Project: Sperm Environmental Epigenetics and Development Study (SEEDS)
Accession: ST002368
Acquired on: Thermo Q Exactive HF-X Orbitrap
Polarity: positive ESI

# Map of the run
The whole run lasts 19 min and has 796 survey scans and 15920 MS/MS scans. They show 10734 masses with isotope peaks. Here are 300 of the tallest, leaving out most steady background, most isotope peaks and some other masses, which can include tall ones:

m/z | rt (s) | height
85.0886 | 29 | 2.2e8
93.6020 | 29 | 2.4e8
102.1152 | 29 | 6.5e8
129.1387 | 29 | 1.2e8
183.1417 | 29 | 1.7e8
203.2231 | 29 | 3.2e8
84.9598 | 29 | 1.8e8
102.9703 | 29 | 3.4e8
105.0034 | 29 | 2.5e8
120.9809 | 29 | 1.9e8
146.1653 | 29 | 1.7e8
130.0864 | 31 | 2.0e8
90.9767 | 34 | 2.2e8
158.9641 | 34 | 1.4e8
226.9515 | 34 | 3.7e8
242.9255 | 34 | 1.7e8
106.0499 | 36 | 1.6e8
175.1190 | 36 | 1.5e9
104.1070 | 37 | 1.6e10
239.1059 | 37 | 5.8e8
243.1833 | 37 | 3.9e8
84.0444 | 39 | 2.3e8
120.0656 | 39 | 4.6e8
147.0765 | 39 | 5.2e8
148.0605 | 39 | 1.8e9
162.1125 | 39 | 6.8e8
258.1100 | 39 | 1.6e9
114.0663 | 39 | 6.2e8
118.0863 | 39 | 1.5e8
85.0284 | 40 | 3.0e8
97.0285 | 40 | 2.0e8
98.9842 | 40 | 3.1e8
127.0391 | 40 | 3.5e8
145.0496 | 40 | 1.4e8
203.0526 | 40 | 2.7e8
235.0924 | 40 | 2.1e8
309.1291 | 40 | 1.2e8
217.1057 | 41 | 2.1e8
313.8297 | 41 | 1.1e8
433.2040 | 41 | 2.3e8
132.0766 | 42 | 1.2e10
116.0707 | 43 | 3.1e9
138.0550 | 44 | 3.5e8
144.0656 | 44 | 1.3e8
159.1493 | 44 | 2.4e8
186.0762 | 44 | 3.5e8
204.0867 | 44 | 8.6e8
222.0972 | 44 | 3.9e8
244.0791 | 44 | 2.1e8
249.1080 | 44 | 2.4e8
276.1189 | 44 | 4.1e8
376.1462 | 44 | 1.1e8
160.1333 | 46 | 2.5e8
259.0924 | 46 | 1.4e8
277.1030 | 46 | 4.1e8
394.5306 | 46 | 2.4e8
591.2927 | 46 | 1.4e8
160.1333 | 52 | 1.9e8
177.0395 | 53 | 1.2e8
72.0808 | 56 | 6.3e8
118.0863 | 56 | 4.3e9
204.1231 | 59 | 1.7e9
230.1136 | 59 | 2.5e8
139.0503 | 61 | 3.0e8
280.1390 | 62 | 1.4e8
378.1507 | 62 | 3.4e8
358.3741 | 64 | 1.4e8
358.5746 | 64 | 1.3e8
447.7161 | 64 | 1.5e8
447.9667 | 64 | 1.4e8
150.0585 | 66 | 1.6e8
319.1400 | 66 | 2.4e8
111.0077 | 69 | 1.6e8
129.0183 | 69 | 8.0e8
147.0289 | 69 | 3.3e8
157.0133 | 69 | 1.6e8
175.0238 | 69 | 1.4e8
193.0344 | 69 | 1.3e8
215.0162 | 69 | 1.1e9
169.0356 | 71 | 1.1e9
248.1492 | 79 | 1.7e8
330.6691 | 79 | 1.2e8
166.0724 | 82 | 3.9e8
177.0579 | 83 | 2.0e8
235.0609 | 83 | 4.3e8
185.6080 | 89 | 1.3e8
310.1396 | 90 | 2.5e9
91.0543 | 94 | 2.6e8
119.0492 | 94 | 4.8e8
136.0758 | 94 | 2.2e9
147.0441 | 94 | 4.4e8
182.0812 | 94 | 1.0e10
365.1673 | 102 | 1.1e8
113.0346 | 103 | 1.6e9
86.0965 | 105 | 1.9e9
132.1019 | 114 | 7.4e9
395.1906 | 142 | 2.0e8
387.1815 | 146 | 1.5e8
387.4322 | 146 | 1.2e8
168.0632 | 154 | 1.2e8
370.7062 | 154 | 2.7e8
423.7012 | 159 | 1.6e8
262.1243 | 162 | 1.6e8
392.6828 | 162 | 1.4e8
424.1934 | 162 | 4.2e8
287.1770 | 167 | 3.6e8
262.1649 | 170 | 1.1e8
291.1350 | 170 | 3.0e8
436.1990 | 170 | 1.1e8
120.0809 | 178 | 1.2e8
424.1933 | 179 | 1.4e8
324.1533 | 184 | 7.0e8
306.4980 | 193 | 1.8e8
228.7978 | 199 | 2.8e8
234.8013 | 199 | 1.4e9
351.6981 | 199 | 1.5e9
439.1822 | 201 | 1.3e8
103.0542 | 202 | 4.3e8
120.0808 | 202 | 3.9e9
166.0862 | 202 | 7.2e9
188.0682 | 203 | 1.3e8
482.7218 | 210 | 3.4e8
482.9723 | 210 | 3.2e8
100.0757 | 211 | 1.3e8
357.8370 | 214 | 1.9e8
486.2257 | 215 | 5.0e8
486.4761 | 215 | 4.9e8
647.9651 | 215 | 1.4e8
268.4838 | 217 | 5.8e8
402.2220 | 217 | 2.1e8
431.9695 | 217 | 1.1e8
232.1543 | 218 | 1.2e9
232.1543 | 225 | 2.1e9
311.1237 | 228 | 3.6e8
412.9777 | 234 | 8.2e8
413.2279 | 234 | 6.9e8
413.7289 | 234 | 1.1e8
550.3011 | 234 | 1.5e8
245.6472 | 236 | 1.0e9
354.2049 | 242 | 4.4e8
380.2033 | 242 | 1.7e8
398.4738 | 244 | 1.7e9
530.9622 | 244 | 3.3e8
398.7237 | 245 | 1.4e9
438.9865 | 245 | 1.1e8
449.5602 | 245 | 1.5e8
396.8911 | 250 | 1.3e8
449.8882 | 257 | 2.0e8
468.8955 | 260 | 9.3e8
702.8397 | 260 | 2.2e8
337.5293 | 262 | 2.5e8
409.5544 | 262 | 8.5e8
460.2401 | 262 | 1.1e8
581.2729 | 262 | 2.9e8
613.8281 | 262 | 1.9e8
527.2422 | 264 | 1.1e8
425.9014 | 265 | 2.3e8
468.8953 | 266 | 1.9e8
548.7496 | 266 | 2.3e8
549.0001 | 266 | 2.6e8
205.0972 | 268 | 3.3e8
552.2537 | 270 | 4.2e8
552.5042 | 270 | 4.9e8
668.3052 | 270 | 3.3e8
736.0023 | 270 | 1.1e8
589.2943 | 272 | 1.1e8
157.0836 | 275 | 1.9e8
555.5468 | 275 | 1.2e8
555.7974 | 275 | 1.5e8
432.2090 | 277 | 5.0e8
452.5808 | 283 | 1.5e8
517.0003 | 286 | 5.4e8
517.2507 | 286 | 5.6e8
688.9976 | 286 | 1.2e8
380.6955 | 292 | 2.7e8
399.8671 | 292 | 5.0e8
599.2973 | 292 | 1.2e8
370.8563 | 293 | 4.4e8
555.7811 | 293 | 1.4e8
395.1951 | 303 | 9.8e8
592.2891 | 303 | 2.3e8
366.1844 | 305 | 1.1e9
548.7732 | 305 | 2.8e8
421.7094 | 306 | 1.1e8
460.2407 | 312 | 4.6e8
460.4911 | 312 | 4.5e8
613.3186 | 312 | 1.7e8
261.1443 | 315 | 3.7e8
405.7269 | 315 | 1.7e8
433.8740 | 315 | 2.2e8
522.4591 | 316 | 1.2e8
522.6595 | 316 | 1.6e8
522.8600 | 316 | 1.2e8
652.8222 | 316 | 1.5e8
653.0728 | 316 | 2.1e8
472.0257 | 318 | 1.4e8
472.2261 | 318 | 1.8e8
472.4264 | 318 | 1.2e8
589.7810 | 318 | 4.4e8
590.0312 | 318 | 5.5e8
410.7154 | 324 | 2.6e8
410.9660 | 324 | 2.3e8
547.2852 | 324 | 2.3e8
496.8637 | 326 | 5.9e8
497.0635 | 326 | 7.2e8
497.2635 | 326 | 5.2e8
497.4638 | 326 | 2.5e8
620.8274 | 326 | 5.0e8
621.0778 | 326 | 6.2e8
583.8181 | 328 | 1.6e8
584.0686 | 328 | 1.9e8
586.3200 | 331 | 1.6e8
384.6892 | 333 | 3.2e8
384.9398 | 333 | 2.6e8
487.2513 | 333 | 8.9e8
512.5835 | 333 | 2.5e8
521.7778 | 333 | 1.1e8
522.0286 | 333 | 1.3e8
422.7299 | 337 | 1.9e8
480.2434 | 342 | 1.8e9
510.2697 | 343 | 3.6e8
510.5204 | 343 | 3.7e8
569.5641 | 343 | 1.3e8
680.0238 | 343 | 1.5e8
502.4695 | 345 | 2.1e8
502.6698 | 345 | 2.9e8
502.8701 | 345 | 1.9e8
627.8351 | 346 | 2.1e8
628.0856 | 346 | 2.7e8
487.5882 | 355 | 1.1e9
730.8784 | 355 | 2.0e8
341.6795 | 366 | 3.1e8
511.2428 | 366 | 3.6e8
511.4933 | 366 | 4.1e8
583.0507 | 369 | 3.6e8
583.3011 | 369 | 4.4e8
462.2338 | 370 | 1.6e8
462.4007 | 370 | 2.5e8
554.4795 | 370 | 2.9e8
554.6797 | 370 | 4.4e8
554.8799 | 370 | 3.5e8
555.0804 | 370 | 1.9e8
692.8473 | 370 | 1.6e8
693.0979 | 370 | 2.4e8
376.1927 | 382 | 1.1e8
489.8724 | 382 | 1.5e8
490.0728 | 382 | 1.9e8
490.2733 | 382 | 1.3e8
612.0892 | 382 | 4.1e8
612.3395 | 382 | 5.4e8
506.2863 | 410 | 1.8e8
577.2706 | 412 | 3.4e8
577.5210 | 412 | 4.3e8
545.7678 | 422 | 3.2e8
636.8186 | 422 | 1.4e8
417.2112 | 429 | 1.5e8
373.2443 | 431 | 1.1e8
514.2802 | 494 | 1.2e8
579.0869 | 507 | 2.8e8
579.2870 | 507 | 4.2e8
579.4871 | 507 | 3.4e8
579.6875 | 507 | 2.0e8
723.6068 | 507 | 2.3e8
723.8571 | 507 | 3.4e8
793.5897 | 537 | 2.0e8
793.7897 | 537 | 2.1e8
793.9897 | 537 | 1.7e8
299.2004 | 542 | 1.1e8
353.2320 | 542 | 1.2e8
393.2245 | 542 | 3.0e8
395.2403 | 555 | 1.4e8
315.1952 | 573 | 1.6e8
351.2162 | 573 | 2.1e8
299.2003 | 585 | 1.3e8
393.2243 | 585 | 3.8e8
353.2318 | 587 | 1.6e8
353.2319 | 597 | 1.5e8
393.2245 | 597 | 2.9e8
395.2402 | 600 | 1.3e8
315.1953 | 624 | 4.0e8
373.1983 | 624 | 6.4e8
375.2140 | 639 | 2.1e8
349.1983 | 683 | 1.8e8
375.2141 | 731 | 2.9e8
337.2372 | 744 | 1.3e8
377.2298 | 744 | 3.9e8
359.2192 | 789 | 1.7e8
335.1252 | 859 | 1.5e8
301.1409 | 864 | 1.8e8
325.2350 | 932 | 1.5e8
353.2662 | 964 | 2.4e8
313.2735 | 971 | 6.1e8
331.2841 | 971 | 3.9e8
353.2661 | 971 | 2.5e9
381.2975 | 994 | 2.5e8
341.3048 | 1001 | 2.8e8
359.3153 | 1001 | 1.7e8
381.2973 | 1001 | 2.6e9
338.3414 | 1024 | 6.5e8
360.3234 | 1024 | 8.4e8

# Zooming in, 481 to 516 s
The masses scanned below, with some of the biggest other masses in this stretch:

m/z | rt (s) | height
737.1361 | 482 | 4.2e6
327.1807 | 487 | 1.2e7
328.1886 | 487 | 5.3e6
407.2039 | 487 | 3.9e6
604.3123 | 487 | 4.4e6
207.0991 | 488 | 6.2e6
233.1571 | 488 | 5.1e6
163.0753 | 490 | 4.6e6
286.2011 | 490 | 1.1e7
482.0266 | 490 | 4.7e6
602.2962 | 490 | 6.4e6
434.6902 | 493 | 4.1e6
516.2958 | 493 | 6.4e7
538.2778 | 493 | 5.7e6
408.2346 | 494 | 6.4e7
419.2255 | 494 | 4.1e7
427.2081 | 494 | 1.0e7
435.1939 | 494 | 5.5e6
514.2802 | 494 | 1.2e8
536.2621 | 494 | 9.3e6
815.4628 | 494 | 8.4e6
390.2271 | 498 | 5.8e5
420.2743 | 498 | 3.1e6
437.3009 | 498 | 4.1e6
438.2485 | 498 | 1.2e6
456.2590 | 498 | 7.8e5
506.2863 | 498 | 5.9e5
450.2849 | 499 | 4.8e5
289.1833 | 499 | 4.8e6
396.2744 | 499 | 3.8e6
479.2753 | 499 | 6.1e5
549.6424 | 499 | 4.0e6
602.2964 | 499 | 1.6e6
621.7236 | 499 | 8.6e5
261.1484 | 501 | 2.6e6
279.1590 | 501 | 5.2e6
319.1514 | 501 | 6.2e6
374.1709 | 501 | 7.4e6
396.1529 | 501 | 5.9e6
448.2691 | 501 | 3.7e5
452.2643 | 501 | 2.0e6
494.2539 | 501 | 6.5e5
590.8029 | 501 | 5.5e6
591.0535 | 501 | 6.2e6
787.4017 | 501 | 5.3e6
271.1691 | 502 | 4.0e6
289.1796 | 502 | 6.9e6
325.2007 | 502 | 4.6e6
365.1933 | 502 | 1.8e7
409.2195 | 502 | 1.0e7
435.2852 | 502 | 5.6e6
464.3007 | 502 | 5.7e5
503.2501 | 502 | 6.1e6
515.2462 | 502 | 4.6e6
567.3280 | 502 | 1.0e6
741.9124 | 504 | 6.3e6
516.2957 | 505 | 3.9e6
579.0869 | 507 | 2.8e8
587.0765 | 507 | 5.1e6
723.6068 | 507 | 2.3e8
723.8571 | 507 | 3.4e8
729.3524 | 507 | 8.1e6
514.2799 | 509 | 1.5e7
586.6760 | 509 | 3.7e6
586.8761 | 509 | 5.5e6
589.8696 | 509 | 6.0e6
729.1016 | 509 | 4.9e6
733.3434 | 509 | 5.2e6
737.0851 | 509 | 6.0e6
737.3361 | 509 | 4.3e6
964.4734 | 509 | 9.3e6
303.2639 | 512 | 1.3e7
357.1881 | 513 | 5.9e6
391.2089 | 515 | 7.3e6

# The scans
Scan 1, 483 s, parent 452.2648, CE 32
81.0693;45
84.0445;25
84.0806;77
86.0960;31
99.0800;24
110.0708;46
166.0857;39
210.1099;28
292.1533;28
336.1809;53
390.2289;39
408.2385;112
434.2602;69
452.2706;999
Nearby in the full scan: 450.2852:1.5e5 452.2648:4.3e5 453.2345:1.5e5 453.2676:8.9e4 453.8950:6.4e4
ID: Fragments with one fitting formula: 86.0960 C5H12N+, 84.0806 C5H10N+, 84.0445 C4H6NO+. Commonly read as 86.0960 (leucine or isoleucine immonium), 84.0806 (lysine or pipecolate immonium), 84.0445 (glutamate or glutamine fragment), though other structures fit. No confident formula. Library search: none.

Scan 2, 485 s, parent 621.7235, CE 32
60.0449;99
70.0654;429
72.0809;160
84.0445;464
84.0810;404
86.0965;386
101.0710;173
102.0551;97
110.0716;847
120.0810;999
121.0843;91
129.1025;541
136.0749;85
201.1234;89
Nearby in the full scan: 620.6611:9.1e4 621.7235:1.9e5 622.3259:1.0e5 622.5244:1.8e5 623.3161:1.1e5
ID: Fragments with one fitting formula: 129.1025 C6H13N2O+, 120.0810 C8H10N+, 110.0716 C5H8N3+, 102.0551 C4H8NO2+, 101.0710 C4H9N2O+, 86.0965 C5H12N+, 84.0810 C5H10N+, 84.0445 C4H6NO+, 72.0809 C4H10N+, 70.0654 C4H8N+, 60.0449 C2H6NO+. Commonly read as 120.0810 (phenylalanine immonium), 110.0716 (histidine immonium), 86.0965 (leucine or isoleucine immonium), though other structures fit. No confident formula. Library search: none. The spectrum may be mixed.

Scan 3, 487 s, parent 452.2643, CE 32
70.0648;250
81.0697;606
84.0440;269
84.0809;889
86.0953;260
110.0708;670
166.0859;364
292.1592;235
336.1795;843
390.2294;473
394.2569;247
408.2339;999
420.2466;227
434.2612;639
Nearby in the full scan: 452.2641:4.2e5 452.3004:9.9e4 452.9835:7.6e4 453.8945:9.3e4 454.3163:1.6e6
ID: Fragments with one fitting formula: 110.0708 C5H8N3+, 84.0809 C5H10N+, 84.0440 C4H6NO+, 81.0697 C6H9+, 70.0648 C4H8N+. Commonly read as 110.0708 (histidine immonium), 84.0809 (lysine or pipecolate immonium), 84.0440 (glutamate or glutamine fragment), though other structures fit. No confident formula. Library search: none.

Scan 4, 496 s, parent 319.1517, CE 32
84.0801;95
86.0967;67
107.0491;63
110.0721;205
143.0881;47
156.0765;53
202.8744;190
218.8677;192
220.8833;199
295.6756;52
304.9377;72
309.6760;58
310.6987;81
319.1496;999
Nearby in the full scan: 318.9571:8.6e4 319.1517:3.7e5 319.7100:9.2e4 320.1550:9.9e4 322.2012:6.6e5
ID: Fragments with one fitting formula: 156.0765 C6H10N3O2+, 107.0491 C7H7O+, 86.0967 C5H12N+. Commonly read as 86.0967 (leucine or isoleucine immonium), though other structures fit. No confident formula. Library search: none.

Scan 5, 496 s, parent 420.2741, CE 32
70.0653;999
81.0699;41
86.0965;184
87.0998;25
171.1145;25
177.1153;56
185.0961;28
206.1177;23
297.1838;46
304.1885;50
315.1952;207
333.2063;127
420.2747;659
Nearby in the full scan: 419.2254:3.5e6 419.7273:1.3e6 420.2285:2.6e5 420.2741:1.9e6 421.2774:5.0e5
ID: Tentative composition C24H38NO5+. Estimated probability 0.51. The spectrum may be mixed.
Peak assignments:
- 70.0653 = C4H8N+
- 81.0699 = C6H9+
- 86.0965 = C5H12N+
- 315.1952 = C20H27O3+
- 333.2063 = C20H29O4+ (C4H9NO lost)
- 420.2747 = precursor

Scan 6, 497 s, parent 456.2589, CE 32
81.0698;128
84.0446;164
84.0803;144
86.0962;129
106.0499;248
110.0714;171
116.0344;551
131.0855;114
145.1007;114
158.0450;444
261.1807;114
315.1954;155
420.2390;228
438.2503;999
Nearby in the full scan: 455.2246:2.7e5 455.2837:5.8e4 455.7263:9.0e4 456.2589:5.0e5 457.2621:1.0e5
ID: Ion formula C23H38NO8+; adduct and structure open. Estimated probability 0.93.
Peak assignments:
- 81.0698 = C6H9+
- 84.0446 = C4H6NO+
- 84.0803 = C5H10N+
- 86.0962 = C5H12N+
- 106.0499 = C3H8NO3+
- 116.0344 = C4H6NO3+
- 131.0855 = C10H11+
- 145.1007 = C11H13+
- 158.0450 = C6H8NO4+
- 315.1954 = C20H27O3+
- 420.2390 = C23H34NO6+ (2 H2O lost)
- 438.2503 = C23H36NO7+ (H2O lost)

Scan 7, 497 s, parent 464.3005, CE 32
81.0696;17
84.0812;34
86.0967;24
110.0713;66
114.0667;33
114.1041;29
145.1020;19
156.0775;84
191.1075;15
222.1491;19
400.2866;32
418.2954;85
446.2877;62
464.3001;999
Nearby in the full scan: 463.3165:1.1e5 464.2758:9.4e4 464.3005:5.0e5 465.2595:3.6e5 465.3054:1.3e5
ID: Ion formula C26H42NO6+; adduct and structure open. Estimated probability 0.91.
Peak assignments:
- 81.0696 = C6H9+
- 84.0812 = C5H10N+
- 86.0967 = C5H12N+
- 145.1020 = C11H13+
- 191.1075 = C12H15O2+
- 222.1491 = C13H20NO2+
- 418.2954 = C25H40NO4+ (CH2O2 lost)
- 464.3001 = precursor

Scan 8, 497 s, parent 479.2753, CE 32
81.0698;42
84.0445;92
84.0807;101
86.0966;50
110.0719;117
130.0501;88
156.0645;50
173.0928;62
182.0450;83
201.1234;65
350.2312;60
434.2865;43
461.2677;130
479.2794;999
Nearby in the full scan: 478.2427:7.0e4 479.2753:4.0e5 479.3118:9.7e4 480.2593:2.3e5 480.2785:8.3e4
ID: Fragments with one fitting formula: 173.0928 C7H13N2O3+, 130.0501 C5H8NO3+, 86.0966 C5H12N+, 84.0807 C5H10N+, 84.0445 C4H6NO+, 81.0698 C6H9+. Commonly read as 86.0966 (leucine or isoleucine immonium), 84.0807 (lysine or pipecolate immonium), 84.0445 (glutamate or glutamine fragment), though other structures fit. No confident formula. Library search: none.

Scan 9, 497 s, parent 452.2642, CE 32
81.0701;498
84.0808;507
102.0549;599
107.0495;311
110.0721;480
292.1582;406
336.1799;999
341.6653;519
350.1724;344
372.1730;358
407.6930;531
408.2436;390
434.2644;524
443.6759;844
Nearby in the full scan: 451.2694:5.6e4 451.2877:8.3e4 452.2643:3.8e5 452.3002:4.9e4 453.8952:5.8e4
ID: Tentative composition C24H38NO7+. A better scan would help confirm this. Estimated probability 0.79.
Peak assignments:
- 81.0701 = C6H9+
- 84.0808 = C5H10N+
- 102.0549 = C4H8NO2+
- 107.0495 = C7H7O+
- 336.1799 = C18H26NO5+
- 350.1724 = C19H26O6+•

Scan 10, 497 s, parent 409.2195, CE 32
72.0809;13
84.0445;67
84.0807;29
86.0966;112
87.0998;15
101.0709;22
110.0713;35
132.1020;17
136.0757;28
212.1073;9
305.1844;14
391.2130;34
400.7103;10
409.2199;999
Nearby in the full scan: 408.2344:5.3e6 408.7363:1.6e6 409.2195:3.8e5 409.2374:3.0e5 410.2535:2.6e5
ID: Fragments with one fitting formula: 136.0757 C8H10NO+, 132.1020 C6H14NO2+, 110.0713 C5H8N3+, 101.0709 C4H9N2O+, 86.0966 C5H12N+, 84.0807 C5H10N+, 84.0445 C4H6NO+, 72.0809 C4H10N+. Commonly read as 136.0757 (tyrosine immonium), 110.0713 (histidine immonium), 86.0966 (leucine or isoleucine immonium), though other structures fit. Tentative formulas, best first: C18H29N6O5+ 0.35. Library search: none. The spectrum may be mixed.

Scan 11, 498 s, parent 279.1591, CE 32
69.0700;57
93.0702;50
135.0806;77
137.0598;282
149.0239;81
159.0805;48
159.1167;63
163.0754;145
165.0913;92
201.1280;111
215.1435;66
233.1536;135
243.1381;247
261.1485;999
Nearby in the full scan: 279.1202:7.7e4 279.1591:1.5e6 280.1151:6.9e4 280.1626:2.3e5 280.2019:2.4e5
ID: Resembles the [M+H]+ spectrum of 9a-hydroxy-3,4a,5-trimethyl-5,6,7,8,8a,9-hexahydro-4H-benzo[f][1]benzofuran-2-one (CC1=C2CC3(C)C(C)CCCC3CC2(O)OC1=O, m/z 251.1642); the precursor differs by +CO. (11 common, 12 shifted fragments) Ion C16H23O4+, neutral C16H22O4. Treat the relationship as a lead only.
Peak assignments:
- 69.0700 = C5H9+
- 93.0702 = C7H9+
- 135.0806 = C9H11O+
- 137.0598 = C8H9O2+
- 159.0805 = C11H11O+
- 159.1167 = C12H15+
- 163.0754 = C10H11O2+
- 165.0913 = C10H13O2+
- 215.1435 = C15H19O+ (CH2O2 + H2O lost)
- 233.1536 = C15H21O2+ (CH2O2 lost)
- 243.1381 = C16H19O2+ (2 H2O lost)
- 261.1485 = C16H21O3+ (H2O lost)

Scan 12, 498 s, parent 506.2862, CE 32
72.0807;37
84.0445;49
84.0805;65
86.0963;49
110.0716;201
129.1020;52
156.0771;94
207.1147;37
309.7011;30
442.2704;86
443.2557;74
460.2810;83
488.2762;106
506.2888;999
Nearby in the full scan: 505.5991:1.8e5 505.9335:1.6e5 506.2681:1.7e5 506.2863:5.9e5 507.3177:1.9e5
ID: Tentative composition C26H40N3O7+. Estimated probability 0.85. The spectrum may be mixed.
Peak assignments:
- 72.0807 = C4H10N+
- 84.0445 = C4H6NO+
- 84.0805 = C5H10N+
- 86.0963 = C5H12N+
- 110.0716 = C5H8N3+
- 129.1020 = C6H13N2O+
- 156.0771 = C6H10N3O2+
- 442.2704 = C25H36N3O4+ (CH2O2 + H2O lost)
- 443.2557 = C25H35N2O5+ (CH5NO2 lost)
- 460.2810 = C25H38N3O5+ (CH2O2 lost)
- 488.2762 = C26H38N3O6+ (H2O lost)
- 506.2888 = precursor

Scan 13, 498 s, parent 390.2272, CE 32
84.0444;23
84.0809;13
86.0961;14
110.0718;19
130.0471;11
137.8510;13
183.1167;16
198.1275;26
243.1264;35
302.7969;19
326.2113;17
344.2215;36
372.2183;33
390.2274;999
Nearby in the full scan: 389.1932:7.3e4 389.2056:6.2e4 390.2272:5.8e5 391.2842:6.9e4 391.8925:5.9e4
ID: Tentative composition C22H32NO5+. Estimated probability 0.80.
Peak assignments:
- 84.0444 = C4H6NO+
- 84.0809 = C5H10N+
- 86.0961 = C5H12N+
- 183.1167 = C14H15+
- 198.1275 = C14H16N+
- 243.1264 = C15H17NO2+•
- 326.2113 = C21H28NO2+ (CH2O2 + H2O lost)
- 344.2215 = C21H30NO3+ (CH2O2 lost)
- 372.2183 = C22H30NO4+ (H2O lost)
- 390.2274 = precursor

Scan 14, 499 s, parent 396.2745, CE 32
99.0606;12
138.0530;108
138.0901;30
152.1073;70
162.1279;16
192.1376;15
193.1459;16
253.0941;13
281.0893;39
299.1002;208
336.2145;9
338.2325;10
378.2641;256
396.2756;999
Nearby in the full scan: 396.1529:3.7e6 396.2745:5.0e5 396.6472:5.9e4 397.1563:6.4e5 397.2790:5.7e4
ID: Tentative composition C22H38NO5+. A better scan would help confirm this. Estimated probability 0.72. The spectrum may be mixed.
Peak assignments:
- 152.1073 = C9H14NO+
- 162.1279 = C11H16N+
- 192.1376 = C12H18NO+
- 378.2641 = C22H36NO4+ (H2O lost)
- 396.2756 = precursor

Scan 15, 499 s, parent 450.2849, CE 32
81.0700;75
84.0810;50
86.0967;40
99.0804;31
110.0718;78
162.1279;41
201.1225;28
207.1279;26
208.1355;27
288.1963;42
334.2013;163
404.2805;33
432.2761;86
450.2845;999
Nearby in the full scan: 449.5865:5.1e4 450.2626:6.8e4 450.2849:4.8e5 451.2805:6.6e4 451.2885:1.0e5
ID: Tentative composition C25H40NO6+. Estimated probability 0.83.
Peak assignments:
- 81.0700 = C6H9+
- 84.0810 = C5H10N+
- 86.0967 = C5H12N+
- 99.0804 = C6H11O+
- 162.1279 = C11H16N+
- 288.1963 = C18H26NO2+
- 334.2013 = C19H28NO4+
- 404.2805 = C24H38NO4+ (CH2O2 lost)
- 432.2761 = C25H38NO5+ (H2O lost)
- 450.2845 = precursor

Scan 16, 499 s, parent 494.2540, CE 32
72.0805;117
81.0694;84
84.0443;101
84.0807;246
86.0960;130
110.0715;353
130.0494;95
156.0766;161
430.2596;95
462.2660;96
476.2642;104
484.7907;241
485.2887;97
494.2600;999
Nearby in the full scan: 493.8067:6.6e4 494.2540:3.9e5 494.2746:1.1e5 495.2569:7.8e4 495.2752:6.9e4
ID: Fragments with one fitting formula: 156.0766 C6H10N3O2+, 110.0715 C5H8N3+, 86.0960 C5H12N+, 84.0807 C5H10N+, 84.0443 C4H6NO+, 81.0694 C6H9+, 72.0805 C4H10N+. Commonly read as 110.0715 (histidine immonium), 86.0960 (leucine or isoleucine immonium), 84.0807 (lysine or pipecolate immonium), though other structures fit. No confident formula. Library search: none.

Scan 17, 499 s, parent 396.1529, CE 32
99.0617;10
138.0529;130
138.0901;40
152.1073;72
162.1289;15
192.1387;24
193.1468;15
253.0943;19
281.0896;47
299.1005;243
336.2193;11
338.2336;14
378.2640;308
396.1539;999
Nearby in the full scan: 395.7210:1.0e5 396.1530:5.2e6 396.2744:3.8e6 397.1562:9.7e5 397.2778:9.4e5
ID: Likely formula C19H23N3O5 ([M+Na]+, ion C19H23N3NaO5+). A better scan would help confirm this. Estimated probability 0.91.
Candidates for C19H23N3O5 [M+Na]+, with the chance of each:
- O=C1CCC(C(=O)NC(Cc2ccccc2)C(=O)N2CCCC2C(=O)O)N1: 0.44
- CC(C)CC(C(=O)N1CCCC1C(=O)O)n1c(O)nc2ccccc2c1=O: 0.04
- not listed: 0.52
Peak assignments:
- 138.0529 = C5H9NNaO2+
- 152.1073 = C9H14NO+
- 162.1289 = C11H16N+
- 192.1387 = C12H18NO+
- 253.0943 = C13H14N2NaO2+
- 281.0896 = C14H14N2NaO3+
- 299.1005 = C14H16N2NaO4+ (C5H7NO lost)
- 396.1539 = precursor

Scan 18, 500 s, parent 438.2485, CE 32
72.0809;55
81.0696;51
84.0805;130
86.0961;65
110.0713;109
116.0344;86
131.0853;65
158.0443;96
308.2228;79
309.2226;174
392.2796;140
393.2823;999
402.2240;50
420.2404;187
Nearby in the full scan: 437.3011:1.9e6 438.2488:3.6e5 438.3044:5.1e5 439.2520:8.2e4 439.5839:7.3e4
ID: Tentative composition C23H36NO7+. A better scan would help confirm this. The spectrum may be mixed.

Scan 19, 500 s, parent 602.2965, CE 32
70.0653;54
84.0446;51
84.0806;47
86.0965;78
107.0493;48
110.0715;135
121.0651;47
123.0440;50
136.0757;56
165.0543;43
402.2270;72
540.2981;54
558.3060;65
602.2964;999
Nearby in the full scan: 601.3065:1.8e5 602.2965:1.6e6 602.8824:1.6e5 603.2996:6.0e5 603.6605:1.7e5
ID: Losses from the precursor: CO2 to 558.3060. Fragments with one fitting formula: 136.0757 C8H10NO+, 123.0440 C7H7O2+, 121.0651 C8H9O+, 110.0715 C5H8N3+, 107.0493 C7H7O+, 86.0965 C5H12N+, 84.0806 C5H10N+, 84.0446 C4H6NO+, 70.0653 C4H8N+. Commonly read as 136.0757 (tyrosine immonium), 110.0715 (histidine immonium), 86.0965 (leucine or isoleucine immonium), though other structures fit. No confident formula. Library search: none.

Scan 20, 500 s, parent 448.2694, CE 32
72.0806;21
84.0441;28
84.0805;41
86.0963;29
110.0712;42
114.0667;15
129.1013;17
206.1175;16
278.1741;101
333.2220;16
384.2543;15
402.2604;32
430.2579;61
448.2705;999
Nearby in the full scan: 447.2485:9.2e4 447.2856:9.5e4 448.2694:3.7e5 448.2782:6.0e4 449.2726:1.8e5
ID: Tentative composition C25H38NO6+. Estimated probability 0.61.
Candidates for C25H37NO6 [M+H]+, with the chance of each:
- CC=C(C)C1CCC2CC(C)CC(C)C2C1C(O)=C1C(=O)NC(CC(C)(O)C(=O)O)C1=O: 0.16
- not listed: 0.84
Peak assignments:
- 72.0806 = C4H10N+
- 84.0441 = C4H6NO+
- 84.0805 = C5H10N+
- 86.0963 = C5H12N+
- 206.1175 = C12H16NO2+
- 333.2220 = C24H29O+
- 384.2543 = C24H34NO3+ (CH2O2 + H2O lost)
- 430.2579 = C25H36NO5+ (H2O lost)
- 448.2705 = precursor

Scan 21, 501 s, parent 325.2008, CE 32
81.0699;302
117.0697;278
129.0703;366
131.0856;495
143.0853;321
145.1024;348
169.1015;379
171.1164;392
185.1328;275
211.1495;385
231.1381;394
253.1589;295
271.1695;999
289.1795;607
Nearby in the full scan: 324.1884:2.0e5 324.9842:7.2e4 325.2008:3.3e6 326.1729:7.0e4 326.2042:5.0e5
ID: Ion formula C18H29O5+; adduct and structure open. Estimated probability 0.99.
Peak assignments:
- 81.0699 = C6H9+
- 117.0697 = C9H9+
- 129.0703 = C10H9+
- 131.0856 = C10H11+
- 143.0853 = C11H11+
- 169.1015 = C13H13+
- 171.1164 = C13H15+
- 231.1381 = C15H19O2+
- 253.1589 = C18H21O+
- 271.1695 = C18H23O2+ (3 H2O lost)
- 289.1795 = C18H25O3+ (2 H2O lost)

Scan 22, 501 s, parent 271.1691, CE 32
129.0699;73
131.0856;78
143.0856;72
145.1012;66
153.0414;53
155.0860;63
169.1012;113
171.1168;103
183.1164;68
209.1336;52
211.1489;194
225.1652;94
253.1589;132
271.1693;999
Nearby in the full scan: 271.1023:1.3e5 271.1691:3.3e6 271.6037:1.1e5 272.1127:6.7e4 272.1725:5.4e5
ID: Ion formula C18H23O2+; adduct and structure open. Estimated probability 1.00.
Peak assignments:
- 129.0699 = C10H9+
- 131.0856 = C10H11+
- 143.0856 = C11H11+
- 145.1012 = C11H13+
- 155.0860 = C12H11+
- 169.1012 = C13H13+
- 171.1168 = C13H15+
- 183.1164 = C14H15+ (C4H8O2 lost)
- 209.1336 = C16H17+ (C2H6O2 lost)
- 211.1489 = C16H19+ (C2H4O2 lost)
- 253.1589 = C18H21O+ (H2O lost)
- 271.1693 = precursor

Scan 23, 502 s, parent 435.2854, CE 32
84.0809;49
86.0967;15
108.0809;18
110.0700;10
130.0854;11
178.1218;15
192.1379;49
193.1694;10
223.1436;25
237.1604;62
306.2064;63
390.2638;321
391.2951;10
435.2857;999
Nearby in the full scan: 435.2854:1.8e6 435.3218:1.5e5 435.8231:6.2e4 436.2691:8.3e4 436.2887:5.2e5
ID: Tentative composition C24H39N2O5+. Estimated probability 0.51.
Peak assignments:
- 84.0809 = C5H10N+
- 86.0967 = C5H12N+
- 108.0809 = C7H10N+
- 192.1379 = C12H18NO+
- 223.1436 = C12H19N2O2+
- 237.1604 = C13H21N2O2+
- 306.2064 = C18H28NO3+
- 390.2638 = C23H36NO4+ (CH3NO lost)
- 435.2857 = precursor

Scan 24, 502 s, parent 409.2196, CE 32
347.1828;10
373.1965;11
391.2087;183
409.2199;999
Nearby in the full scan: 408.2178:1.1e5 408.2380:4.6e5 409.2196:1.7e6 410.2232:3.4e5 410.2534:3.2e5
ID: Likely formula C20H34O7 ([M+Na]+, ion C20H34NaO7+). Estimated probability 0.96.
Candidates for C20H34O7 [M+Na]+, with the chance of each:
- Rhodojaponin VI, CC1(O)CC23CC(O)C4(O)C(C(O)C(O)C4(C)C)C(C)(O)C2CCC1C3O: 0.12
- CC(O)CCCC(O)C=CC1C(O)CC(O)C1CC(=O)CCCCC(=O)O: 0.11
- Kalmitoxin I, CC1(O)CC23C(O)C1CCC2C(C)(O)C1CC(O)C(C)(C)C1(O)C(O)C3O: 0.05
- not listed: 0.72
Peak assignments:
- 347.1828 = C18H28NaO5+ (C2H6O2 lost)
- 391.2087 = C20H32NaO6+ (H2O lost)
- 409.2199 = precursor

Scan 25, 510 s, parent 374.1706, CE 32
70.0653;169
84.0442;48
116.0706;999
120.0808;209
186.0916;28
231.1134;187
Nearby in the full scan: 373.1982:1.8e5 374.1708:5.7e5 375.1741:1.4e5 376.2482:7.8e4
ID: Appears at about the same time as scan 17, and together they fit one molecule, C19H23N3O5, as [M+Na]+ there and [M+H]+ here. [M+H]+ of C19H23N3O5; a weak lead is O=C1CCC(C(=O)NC(Cc2ccccc2)C(=O)N2CCCC2C(=O)O)N1 or something close to it. Estimated probability 0.62.
Peak assignments:
- 70.0653 = C4H8N+
- 84.0442 = C4H6NO+
- 116.0706 = C5H10NO2+
- 120.0808 = C8H10N+
- 231.1134 = C13H15N2O2+

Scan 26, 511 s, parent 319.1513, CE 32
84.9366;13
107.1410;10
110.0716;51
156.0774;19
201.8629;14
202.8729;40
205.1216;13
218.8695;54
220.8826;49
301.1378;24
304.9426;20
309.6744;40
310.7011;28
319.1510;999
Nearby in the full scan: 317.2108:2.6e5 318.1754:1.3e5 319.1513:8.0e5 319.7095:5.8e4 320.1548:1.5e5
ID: Fragments with one fitting formula: 110.0716 C5H8N3+. Commonly read as 110.0716 (histidine immonium), though other structures fit. No confident formula. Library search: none.

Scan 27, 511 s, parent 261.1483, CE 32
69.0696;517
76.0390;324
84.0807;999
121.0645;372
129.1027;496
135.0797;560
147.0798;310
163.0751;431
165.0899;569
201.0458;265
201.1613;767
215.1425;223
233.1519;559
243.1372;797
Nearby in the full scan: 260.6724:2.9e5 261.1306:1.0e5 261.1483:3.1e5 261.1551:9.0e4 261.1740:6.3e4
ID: This mass peaks at the same time as that of scan 11, and together they fit one molecule, C16H22O4, as [M+H]+ there and [M+H-H2O]+ here. Going by this scan only: Losses from the precursor: H2O to 243.1372. Fragments with one fitting formula: 129.1027 C6H13N2O+, 121.0645 C8H9O+, 84.0807 C5H10N+, 69.0696 C5H9+. Commonly read as 84.0807 (lysine or pipecolate immonium), though other structures fit. No confident formula. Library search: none. The spectrum may be mixed.

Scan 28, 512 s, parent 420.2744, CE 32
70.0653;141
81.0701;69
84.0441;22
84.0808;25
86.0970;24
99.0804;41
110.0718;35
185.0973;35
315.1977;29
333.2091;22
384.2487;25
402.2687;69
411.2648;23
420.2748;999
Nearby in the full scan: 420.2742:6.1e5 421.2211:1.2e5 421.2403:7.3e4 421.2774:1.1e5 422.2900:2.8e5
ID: Likely formula C24H37NO5 ([M+H]+, ion C24H38NO5+). A better scan would help confirm this. Estimated probability 0.82.
Peak assignments:
- 70.0653 = C4H8N+
- 81.0701 = C6H9+
- 84.0441 = C4H6NO+
- 84.0808 = C5H10N+
- 86.0970 = C5H12N+
- 99.0804 = C6H11O+
- 315.1977 = C23H25N+•
- 333.2091 = C23H27NO+•
- 420.2748 = precursor

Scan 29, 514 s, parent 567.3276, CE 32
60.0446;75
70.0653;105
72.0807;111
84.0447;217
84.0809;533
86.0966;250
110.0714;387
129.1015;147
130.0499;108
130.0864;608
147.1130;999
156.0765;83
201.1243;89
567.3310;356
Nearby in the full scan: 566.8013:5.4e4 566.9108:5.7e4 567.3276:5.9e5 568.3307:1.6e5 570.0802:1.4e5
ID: Fragments with one fitting formula: 156.0765 C6H10N3O2+, 147.1130 C6H15N2O2+, 130.0864 C6H12NO2+, 130.0499 C5H8NO3+, 110.0714 C5H8N3+, 86.0966 C5H12N+, 84.0809 C5H10N+, 84.0447 C4H6NO+, 72.0807 C4H10N+, 70.0653 C4H8N+, 60.0446 C2H6NO+. Commonly read as 110.0714 (histidine immonium), 86.0966 (leucine or isoleucine immonium), 84.0809 (lysine or pipecolate immonium), though other structures fit. No confident formula. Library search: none.

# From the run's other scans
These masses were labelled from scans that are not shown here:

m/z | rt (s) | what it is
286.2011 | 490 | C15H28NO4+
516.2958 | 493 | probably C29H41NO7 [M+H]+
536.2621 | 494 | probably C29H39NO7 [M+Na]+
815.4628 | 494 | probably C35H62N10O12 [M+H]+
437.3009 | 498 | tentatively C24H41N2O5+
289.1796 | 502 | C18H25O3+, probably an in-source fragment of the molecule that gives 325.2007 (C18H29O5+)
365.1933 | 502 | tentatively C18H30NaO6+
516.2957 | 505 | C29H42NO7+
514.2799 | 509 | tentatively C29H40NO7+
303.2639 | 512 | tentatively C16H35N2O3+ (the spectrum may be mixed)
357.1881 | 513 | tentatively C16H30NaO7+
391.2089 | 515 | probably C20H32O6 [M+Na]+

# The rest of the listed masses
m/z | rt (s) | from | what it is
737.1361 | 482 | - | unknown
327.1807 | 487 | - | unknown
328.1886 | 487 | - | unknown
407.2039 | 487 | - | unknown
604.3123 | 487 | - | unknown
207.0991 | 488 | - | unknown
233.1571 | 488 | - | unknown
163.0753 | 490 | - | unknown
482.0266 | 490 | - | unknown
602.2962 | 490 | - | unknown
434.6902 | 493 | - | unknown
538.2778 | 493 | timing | probably [M+Na]+ of the molecule that gives 516.2958 (C29H41NO7)
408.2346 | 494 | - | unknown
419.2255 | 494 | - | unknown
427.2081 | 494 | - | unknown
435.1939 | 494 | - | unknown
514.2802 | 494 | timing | probably [M+H]+ of the molecule that gives 536.2621 (C29H39NO7)
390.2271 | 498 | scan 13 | tentatively C22H32NO5+
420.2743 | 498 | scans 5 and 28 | probably C24H37NO5 [M+H]+
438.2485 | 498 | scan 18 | tentatively C23H36NO7+ (the spectrum may be mixed)
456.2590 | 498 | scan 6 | C23H38NO8+
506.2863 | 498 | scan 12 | tentatively C26H40N3O7+ (the spectrum may be mixed)
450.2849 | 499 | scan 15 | tentatively C25H40NO6+
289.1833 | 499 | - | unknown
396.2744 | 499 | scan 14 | tentatively C22H38NO5+ (the spectrum may be mixed)
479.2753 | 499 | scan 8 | unknown
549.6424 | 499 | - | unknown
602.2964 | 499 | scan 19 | unknown
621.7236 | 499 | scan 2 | unknown
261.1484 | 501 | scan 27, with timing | probably [M+H-H2O]+ of the molecule that gives 279.1590 (C16H22O4)
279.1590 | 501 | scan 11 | probably C16H22O4 [M+H]+
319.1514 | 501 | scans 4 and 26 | unknown
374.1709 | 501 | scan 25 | tentatively O=C1CCC(C(=O)NC(Cc2ccccc2)C(=O)N2CCCC2C(=O)O)N1 or an isomer, C19H23N3O5 [M+H]+
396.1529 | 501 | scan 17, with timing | probably [M+Na]+ of the molecule that gives 374.1709 (C19H23N3O5)
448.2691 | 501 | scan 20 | tentatively C25H38NO6+
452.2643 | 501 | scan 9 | tentatively C24H38NO7+
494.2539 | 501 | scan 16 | unknown
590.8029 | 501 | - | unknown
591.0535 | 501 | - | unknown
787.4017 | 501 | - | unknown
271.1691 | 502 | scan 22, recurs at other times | C18H23O2+ (perhaps background, or a peak's tail)
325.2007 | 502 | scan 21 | C18H29O5+
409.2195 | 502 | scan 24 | probably C20H34O7 [M+Na]+
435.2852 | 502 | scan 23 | tentatively C24H39N2O5+
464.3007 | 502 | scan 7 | C26H42NO6+
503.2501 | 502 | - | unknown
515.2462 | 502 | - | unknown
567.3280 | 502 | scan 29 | unknown
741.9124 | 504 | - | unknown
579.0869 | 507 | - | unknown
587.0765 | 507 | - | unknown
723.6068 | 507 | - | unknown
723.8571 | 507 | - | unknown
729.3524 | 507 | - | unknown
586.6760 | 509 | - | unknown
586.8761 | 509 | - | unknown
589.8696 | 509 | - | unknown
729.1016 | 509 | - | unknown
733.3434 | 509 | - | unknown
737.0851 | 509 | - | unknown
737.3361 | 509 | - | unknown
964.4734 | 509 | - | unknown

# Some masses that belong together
- At 493 s, 2 masses probably come from one molecule, C29H41NO7: 516.2958 [M+H]+ and 538.2778 [M+Na]+.
- At 494 s, 2 masses probably come from one molecule, C29H39NO7: 536.2621 [M+Na]+ and 514.2802 [M+H]+.
- At 501 s, 2 masses probably come from one molecule, tentatively O=C1CCC(C(=O)NC(Cc2ccccc2)C(=O)N2CCCC2C(=O)O)N1 or an isomer (C19H23N3O5): 374.1709 [M+H]+ and 396.1529 [M+Na]+.
- At 501 s, 2 masses probably come from one molecule, C16H22O4: 279.1590 [M+H]+ and 261.1484 [M+H-H2O]+.